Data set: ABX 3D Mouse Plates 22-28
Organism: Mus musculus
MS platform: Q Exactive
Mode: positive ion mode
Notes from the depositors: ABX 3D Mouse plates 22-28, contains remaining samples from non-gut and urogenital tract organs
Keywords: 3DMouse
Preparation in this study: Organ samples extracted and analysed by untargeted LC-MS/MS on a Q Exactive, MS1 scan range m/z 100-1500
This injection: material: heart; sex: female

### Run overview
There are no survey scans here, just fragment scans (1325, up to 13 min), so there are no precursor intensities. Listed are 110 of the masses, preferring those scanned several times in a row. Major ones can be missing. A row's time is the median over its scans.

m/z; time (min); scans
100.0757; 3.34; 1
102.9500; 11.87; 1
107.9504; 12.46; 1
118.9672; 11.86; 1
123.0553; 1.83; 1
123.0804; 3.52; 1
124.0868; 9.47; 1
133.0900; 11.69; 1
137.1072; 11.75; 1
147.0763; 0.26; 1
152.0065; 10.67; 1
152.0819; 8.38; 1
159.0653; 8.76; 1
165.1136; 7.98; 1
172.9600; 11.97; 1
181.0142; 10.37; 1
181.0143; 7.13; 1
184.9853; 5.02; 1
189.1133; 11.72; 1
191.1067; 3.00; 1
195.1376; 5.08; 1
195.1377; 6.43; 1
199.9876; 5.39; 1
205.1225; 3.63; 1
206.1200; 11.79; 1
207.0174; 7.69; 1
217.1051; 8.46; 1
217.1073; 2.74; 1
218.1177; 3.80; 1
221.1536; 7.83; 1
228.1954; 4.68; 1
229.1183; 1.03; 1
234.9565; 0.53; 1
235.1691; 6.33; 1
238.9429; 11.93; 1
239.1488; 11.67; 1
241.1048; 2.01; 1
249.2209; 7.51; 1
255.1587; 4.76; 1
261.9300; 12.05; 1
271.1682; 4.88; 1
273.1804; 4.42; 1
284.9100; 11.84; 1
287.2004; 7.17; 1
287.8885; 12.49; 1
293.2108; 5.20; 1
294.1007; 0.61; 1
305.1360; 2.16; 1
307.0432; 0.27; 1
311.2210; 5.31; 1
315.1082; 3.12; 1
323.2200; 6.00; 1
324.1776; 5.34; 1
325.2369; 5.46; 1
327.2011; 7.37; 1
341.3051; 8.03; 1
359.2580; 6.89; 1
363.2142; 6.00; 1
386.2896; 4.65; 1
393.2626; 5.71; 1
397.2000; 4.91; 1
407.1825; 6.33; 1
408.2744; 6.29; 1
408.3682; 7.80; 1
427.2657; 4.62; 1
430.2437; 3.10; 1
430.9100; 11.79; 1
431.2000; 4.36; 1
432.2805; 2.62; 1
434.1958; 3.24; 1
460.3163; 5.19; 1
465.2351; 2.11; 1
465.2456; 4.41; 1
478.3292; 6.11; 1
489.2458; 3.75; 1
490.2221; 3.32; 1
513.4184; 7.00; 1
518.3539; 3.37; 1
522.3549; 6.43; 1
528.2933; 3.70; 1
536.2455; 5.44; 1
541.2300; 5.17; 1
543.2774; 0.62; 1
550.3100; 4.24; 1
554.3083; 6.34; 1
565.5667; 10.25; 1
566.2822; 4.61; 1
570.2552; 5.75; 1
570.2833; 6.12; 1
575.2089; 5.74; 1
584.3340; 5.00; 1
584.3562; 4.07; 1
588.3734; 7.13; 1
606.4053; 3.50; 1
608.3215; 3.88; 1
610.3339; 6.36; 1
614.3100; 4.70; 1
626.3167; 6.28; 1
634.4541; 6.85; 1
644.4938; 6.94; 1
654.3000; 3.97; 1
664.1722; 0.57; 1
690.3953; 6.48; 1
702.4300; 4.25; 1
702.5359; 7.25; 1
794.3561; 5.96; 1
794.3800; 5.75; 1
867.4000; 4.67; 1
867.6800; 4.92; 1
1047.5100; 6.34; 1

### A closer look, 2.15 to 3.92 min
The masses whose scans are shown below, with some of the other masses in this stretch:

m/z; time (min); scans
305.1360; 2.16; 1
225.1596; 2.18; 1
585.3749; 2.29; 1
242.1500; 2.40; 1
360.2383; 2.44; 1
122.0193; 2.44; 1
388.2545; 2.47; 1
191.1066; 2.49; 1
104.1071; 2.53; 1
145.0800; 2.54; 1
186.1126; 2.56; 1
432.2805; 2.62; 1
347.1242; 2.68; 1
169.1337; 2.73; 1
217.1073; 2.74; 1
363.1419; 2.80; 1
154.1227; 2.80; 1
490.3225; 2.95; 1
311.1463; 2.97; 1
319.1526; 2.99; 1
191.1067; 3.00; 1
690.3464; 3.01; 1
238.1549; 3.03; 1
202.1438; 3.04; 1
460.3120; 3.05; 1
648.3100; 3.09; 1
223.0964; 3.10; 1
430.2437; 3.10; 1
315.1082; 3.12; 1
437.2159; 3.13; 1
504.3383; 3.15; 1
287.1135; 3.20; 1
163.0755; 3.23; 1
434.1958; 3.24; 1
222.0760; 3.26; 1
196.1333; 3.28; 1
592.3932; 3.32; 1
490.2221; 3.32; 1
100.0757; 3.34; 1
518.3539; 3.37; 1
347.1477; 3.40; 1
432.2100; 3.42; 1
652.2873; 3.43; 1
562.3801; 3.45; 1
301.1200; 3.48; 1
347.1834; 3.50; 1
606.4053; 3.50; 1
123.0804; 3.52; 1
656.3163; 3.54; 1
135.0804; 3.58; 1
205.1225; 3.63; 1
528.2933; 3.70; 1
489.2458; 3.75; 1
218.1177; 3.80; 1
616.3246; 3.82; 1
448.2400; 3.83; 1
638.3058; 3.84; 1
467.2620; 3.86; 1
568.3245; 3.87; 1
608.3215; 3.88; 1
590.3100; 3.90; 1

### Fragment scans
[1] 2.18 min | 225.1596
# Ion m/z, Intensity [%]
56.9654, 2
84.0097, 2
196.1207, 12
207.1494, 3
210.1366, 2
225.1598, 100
Likely formula C12H20N2O2 ([M+H]+, ion C12H21N2O2+).
Possible structures for C12H20N2O2 [M+H]+ (probability):
3-N,3-N-diethyl-4,5-dimethoxybenzene-1,3-diamine, CCN(CC)c1cc(N)cc(OC)c1OC (0.27)
2-N,2-N-diethyl-3,4-dimethoxybenzene-1,2-diamine, CCN(CC)c1c(N)ccc(OC)c1OC (0.04)
something else (0.69)
Assigned peaks:
196.1207: C10H16N2O2+•
207.1494: C12H19N2O+ (loss of H2O)
210.1366: C11H18N2O2+•
225.1598: C12H21N2O2+ precursor

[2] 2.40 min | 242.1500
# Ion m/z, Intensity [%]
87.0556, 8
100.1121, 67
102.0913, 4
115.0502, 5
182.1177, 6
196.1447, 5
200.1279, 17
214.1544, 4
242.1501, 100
Likely formula C11H19N3O3 ([M+H]+, ion C11H20N3O3+). Class: Carboxylic acids and derivatives.
Assigned peaks:
87.0556: C3H7N2O+
100.1121: C6H14N+
102.0913: C5H12NO+
115.0502: C4H7N2O2+
182.1177: C10H16NO2+ (loss of CH4N2O)
196.1447: C10H18N3O+ (loss of CH2O2)
200.1279: C10H18NO3+ (loss of CH2N2)
214.1544: C10H20N3O2+ (loss of CO)
242.1501: C11H20N3O3+ precursor

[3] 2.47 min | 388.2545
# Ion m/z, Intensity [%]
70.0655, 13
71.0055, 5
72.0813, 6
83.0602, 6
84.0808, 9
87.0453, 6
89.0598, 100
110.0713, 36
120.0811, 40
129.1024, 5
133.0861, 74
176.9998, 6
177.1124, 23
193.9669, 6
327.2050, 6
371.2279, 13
Composition C16H38NO9+; not identified further. Class: Organooxygen compounds.
Assigned peaks:
89.0598: C4H9O2+
133.0861: C6H13O3+
177.1124: C8H17O4+
371.2279: C16H35O9+ (loss of NH3)

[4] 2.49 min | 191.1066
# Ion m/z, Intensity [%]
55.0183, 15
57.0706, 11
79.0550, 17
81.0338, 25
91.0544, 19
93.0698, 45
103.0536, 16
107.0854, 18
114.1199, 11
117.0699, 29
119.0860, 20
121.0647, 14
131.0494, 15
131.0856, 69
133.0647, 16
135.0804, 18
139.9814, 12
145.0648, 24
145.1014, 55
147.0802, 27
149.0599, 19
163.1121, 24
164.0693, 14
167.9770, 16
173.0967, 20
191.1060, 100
Composition C12H15O2+; not identified further. A better scan would help confirm this.
Assigned peaks:
55.0183: C3H3O+
57.0706: C4H9+
79.0550: C6H7+
81.0338: C5H5O+
91.0544: C7H7+
93.0698: C7H9+ (loss of C5H6O2)
103.0536: C8H7+ (loss of C4H8O2)
107.0854: C8H11+ (loss of C4H4O2)
117.0699: C9H9+ (loss of C3H6O2)
119.0860: C9H11+ (loss of C3H4O2)
121.0647: C8H9O+ (loss of C4H6O)
131.0494: C9H7O+ (loss of C3H8O)
131.0856: C10H11+ (loss of C2H4O2)
133.0647: C9H9O+ (loss of C3H6O)
135.0804: C9H11O+ (loss of C3H4O)
145.0648: C10H9O+ (loss of C2H6O)
145.1014: C11H13+ (loss of CH2O2)
147.0802: C10H11O+ (loss of C2H4O)
149.0599: C9H9O2+ (loss of C3H6)
163.1121: C11H15O+ (loss of CO)
173.0967: C12H13O+ (loss of H2O)
191.1060: C12H15O2+ precursor

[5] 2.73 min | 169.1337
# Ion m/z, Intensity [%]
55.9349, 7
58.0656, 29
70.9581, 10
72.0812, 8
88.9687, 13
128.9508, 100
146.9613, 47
Fragments with one fitting formula: 72.0812 C4H10N+, 58.0656 C3H8N+. No confident formula. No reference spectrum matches.

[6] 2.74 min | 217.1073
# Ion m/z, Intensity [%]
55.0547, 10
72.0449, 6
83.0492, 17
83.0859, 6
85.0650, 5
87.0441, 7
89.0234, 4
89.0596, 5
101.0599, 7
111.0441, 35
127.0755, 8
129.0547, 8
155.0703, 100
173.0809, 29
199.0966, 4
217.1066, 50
Composition C10H17O5+; not identified further.
Assigned peaks:
55.0547: C4H7+
83.0492: C5H7O+
83.0859: C6H11+
85.0650: C5H9O+
87.0441: C4H7O2+
89.0234: C3H5O3+
89.0596: C4H9O2+
101.0599: C5H9O2+
111.0441: C6H7O2+
127.0755: C7H11O2+ (loss of C3H6O3)
129.0547: C6H9O3+ (loss of C4H8O2)
155.0703: C8H11O3+ (loss of C2H6O2)
173.0809: C8H13O4+ (loss of C2H4O)
199.0966: C10H15O4+ (loss of H2O)
217.1066: C10H17O5+ precursor

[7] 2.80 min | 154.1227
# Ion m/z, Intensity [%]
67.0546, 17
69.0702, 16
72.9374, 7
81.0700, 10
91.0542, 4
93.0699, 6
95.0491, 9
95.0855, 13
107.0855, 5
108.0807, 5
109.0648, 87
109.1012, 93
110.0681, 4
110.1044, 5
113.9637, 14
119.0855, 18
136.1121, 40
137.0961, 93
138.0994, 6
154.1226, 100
Composition C9H16NO+; not identified further.
Assigned peaks:
67.0546: C5H7+ (loss of C4H9NO)
69.0702: C5H9+ (loss of C4H7NO)
81.0700: C6H9+ (loss of C3H7NO)
91.0542: C7H7+
93.0699: C7H9+ (loss of C2H7NO)
95.0491: C6H7O+ (loss of C3H9N)
95.0855: C7H11+ (loss of C2H5NO)
107.0855: C8H11+ (loss of CH5NO)
108.0807: C7H10N+ (loss of C2H6O)
109.0648: C7H9O+ (loss of C2H7N)
109.1012: C8H13+ (loss of CH3NO)
119.0855: C9H11+ (loss of H2O + NH3)
136.1121: C9H14N+ (loss of H2O)
137.0961: C9H13O+ (loss of NH3)
154.1226: C9H16NO+ precursor

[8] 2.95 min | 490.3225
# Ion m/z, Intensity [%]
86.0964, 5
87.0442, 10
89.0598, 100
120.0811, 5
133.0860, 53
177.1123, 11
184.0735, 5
Likely formula C21H44O11 ([M+NH4]+, ion C21H48NO11+). Class: Organooxygen compounds.
Assigned peaks:
87.0442: C4H7O2+
89.0598: C4H9O2+
133.0860: C6H13O3+
177.1123: C8H17O4+

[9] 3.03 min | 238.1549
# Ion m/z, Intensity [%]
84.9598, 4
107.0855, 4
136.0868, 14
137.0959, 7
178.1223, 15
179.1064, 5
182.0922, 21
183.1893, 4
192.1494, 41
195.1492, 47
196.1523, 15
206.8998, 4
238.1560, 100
Likely formula C12H19N3O2 ([M+H]+, ion C12H20N3O2+).
Assigned peaks:
107.0855: C8H11+
136.0868: C7H10N3+
137.0959: C9H13O+
178.1223: C11H16NO+ (loss of CH4N2O)
179.1064: C11H15O2+ (loss of CH5N3)
182.0922: C8H12N3O2+ (loss of C4H8)
192.1494: C11H18N3+ (loss of CH2O2)
195.1492: C11H19N2O+ (loss of HNCO)
238.1560: C12H20N3O2+ precursor

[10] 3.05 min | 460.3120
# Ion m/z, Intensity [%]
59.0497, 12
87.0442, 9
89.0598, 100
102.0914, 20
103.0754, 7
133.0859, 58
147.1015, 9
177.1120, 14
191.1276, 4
Composition C20H46NO10+; not identified further. Class: Organooxygen compounds.
Assigned peaks:
59.0497: C3H7O+
87.0442: C4H7O2+
89.0598: C4H9O2+
103.0754: C5H11O2+
133.0859: C6H13O3+
147.1015: C7H15O3+
177.1120: C8H17O4+
191.1276: C9H19O4+

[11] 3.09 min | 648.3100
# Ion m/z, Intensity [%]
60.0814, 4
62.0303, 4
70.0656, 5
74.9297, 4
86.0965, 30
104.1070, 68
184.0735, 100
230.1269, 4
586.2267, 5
Composition C28H52NNaO12P+; not identified further. This ion alone may not settle the call.
Assigned peaks:
60.0814: C3H10N+
70.0656: C4H8N+
86.0965: C5H12N+
104.1070: C5H14NO+

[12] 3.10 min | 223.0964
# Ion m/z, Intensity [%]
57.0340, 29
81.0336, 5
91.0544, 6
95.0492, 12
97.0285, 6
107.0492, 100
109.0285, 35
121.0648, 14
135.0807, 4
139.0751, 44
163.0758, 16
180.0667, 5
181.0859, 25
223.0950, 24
Composition C12H15O4+; not identified further.
Assigned peaks:
57.0340: C3H5O+
81.0336: C5H5O+
91.0544: C7H7+
95.0492: C6H7O+
97.0285: C5H5O2+
107.0492: C7H7O+
109.0285: C6H5O2+
121.0648: C8H9O+
135.0807: C9H11O+ (loss of C3H4O3)
139.0751: C8H11O2+ (loss of C4H4O2)
163.0758: C10H11O2+ (loss of C2H4O2)
181.0859: C10H13O3+ (loss of C2H2O)
223.0950: C12H15O4+ precursor

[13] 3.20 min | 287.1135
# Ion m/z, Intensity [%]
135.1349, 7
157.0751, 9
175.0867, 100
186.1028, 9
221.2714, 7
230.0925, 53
Formula candidates: C14H15N4O3+ 0.83. If right, neutral C14H14N4O3, [M+H]+. Under C14H15N4O3+: peaks explained: 230.0925 C12H12N3O2+, 186.1028 C11H12N3+, 175.0867 C10H11N2O+, 157.0751 C10H9N2+. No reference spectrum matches.

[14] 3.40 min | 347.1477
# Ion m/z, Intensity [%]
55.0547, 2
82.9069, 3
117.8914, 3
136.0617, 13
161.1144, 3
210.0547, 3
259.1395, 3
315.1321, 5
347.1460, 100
Fragments with one fitting formula: 136.0617 C5H6N5+, 55.0547 C4H7+. No confident formula. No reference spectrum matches.

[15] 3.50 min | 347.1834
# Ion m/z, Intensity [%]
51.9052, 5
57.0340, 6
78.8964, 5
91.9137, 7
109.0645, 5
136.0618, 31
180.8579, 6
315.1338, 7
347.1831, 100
Fragments with one fitting formula: 136.0618 C5H6N5+, 109.0645 C7H9O+, 57.0340 C3H5O+. No confident formula. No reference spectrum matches.

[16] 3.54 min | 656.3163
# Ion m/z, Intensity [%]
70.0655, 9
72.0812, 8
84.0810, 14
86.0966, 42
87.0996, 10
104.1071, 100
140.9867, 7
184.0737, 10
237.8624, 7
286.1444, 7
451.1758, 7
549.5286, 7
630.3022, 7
Tentative composition C30H52NNaO11P+. This ion alone may not settle the call.
Assigned peaks:
70.0655: C4H8N+
72.0812: C4H10N+
84.0810: C5H10N+
86.0966: C5H12N+
104.1071: C5H14NO+
286.1444: C17H20NO3+

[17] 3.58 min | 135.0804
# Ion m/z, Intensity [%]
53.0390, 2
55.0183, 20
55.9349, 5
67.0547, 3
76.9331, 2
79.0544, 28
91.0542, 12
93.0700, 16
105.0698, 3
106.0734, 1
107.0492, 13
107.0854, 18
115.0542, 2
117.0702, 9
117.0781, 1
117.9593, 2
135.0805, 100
Composition C9H11O+; not identified further. Possibly formed in the source.
Assigned peaks:
53.0390: C4H5+ (loss of C5H6O)
55.0183: C3H3O+ (loss of C6H8)
67.0547: C5H7+ (loss of C4H4O)
79.0544: C6H7+ (loss of C3H4O)
91.0542: C7H7+ (loss of C2H4O)
93.0700: C7H9+ (loss of C2H2O)
105.0698: C8H9+ (loss of CH2O)
107.0492: C7H7O+ (loss of C2H4)
107.0854: C8H11+ (loss of CO)
117.0702: C9H9+ (loss of H2O)
135.0805: C9H11O+ precursor

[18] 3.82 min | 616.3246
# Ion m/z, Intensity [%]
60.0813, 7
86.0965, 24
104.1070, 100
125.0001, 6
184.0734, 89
Tentatively the lipid LPC 22:6;O3 (C30H50NO10P, [M+H]+).
Assigned peaks:
60.0813: C3H10N+
86.0965: C5H12N+
104.1070: C5H14NO+
125.0001: C2H6O4P+
184.0734: C5H15NO4P+

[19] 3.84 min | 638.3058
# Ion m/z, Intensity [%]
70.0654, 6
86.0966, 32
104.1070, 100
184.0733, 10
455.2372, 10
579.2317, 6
Appears at about the same time as scan 18, and together they fit one molecule, C30H50NO10P, as [M+H]+ there and [M+Na]+ here. Tentatively the lipid LPC 22:6;O3 (C30H50NO10P, [M+Na]+). This ion alone may not settle the call.
Assigned peaks:
70.0654: C4H8N+
86.0966: C5H12N+
104.1070: C5H14NO+
455.2372: C18H41NaO9P+
579.2317: C27H41NaO10P+ (loss of C3H9N)

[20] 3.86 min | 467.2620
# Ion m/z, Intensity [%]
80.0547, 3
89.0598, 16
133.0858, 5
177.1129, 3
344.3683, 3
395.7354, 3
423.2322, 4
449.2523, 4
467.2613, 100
Mass differences fit H2O to 449.2523. Formula candidates: C25H39O8+ 0.54. If right, neutral C25H38O8, [M+H]+. Under C25H39O8+: assigned ions: 449.2523 C25H37O7+, 177.1129 C8H17O4+, 133.0858 C6H13O3+, 89.0598 C4H9O2+. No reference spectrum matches.

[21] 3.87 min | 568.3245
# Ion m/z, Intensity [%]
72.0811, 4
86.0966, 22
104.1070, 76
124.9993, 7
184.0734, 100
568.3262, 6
Tentatively the lipid PC 18:1;O2 (C26H50NO10P, [M+H]+).
Assigned peaks:
72.0811: C4H10N+
86.0966: C5H12N+
104.1070: C5H14NO+
124.9993: C2H6O4P+
184.0734: C5H15NO4P+
568.3262: C26H51NO10P+ precursor

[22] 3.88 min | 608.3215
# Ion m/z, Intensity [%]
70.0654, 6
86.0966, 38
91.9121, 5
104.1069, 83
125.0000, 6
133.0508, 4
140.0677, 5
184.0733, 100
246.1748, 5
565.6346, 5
Fragments with one fitting formula: 104.1069 C5H14NO+, 86.0966 C5H12N+, 70.0654 C4H8N+. No confident formula. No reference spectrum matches.

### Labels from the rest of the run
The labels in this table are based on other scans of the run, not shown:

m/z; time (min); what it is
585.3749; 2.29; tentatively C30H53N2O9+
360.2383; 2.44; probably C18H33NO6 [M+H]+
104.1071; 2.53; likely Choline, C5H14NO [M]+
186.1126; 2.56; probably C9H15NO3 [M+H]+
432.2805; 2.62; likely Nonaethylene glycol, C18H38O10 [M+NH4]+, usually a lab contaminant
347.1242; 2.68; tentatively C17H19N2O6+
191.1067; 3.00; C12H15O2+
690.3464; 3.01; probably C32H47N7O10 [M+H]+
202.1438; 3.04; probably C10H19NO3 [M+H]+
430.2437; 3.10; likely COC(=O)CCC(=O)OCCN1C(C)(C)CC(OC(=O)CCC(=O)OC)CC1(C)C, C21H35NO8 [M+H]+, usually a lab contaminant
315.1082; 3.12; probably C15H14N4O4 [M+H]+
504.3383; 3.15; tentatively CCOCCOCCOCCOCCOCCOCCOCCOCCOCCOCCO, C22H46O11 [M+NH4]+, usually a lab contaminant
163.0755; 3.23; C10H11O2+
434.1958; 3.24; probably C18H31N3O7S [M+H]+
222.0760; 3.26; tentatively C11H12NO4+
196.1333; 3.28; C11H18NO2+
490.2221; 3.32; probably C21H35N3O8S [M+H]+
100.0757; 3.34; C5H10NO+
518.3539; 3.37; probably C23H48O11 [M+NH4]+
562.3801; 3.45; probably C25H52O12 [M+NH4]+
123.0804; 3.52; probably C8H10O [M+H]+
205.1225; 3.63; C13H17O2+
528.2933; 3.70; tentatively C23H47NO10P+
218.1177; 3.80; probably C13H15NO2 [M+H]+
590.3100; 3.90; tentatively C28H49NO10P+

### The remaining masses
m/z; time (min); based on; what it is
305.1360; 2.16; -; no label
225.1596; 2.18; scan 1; probably C12H20N2O2 [M+H]+
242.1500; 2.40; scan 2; probably C11H19N3O3 [M+H]+
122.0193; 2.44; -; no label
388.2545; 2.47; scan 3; C16H38NO9+
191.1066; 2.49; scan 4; probably C12H15O2+
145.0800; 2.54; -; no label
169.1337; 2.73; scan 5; no label
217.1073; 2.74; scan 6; C10H17O5+
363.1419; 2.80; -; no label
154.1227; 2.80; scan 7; C9H16NO+
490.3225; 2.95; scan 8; probably C21H44O11 [M+NH4]+
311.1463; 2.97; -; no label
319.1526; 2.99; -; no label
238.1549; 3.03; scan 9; probably C12H19N3O2 [M+H]+
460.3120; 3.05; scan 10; C20H46NO10+
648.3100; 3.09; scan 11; probably C28H52NNaO12P+
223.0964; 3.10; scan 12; C12H15O4+
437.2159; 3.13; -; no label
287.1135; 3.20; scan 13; no label
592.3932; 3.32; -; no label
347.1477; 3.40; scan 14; no label
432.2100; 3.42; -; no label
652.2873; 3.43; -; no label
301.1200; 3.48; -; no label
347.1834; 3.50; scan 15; no label
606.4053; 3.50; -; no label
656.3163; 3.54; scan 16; tentatively C30H52NNaO11P+
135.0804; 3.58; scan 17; C9H11O+
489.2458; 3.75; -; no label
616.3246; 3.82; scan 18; tentatively LPC 22:6;O3, C30H50NO10P [M+H]+
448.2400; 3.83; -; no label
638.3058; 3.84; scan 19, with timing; probably [M+Na]+ of the molecule that gives 616.3246 (tentatively LPC 22:6;O3)
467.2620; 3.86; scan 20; no label
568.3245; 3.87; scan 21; tentatively PC 18:1;O2, C26H50NO10P [M+H]+
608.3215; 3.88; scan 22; no label

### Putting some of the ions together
- At 3.82 min, 2 masses probably come from one molecule, tentatively LPC 22:6;O3 (C30H50NO10P): 616.3246 [M+H]+ and 638.3058 [M+Na]+.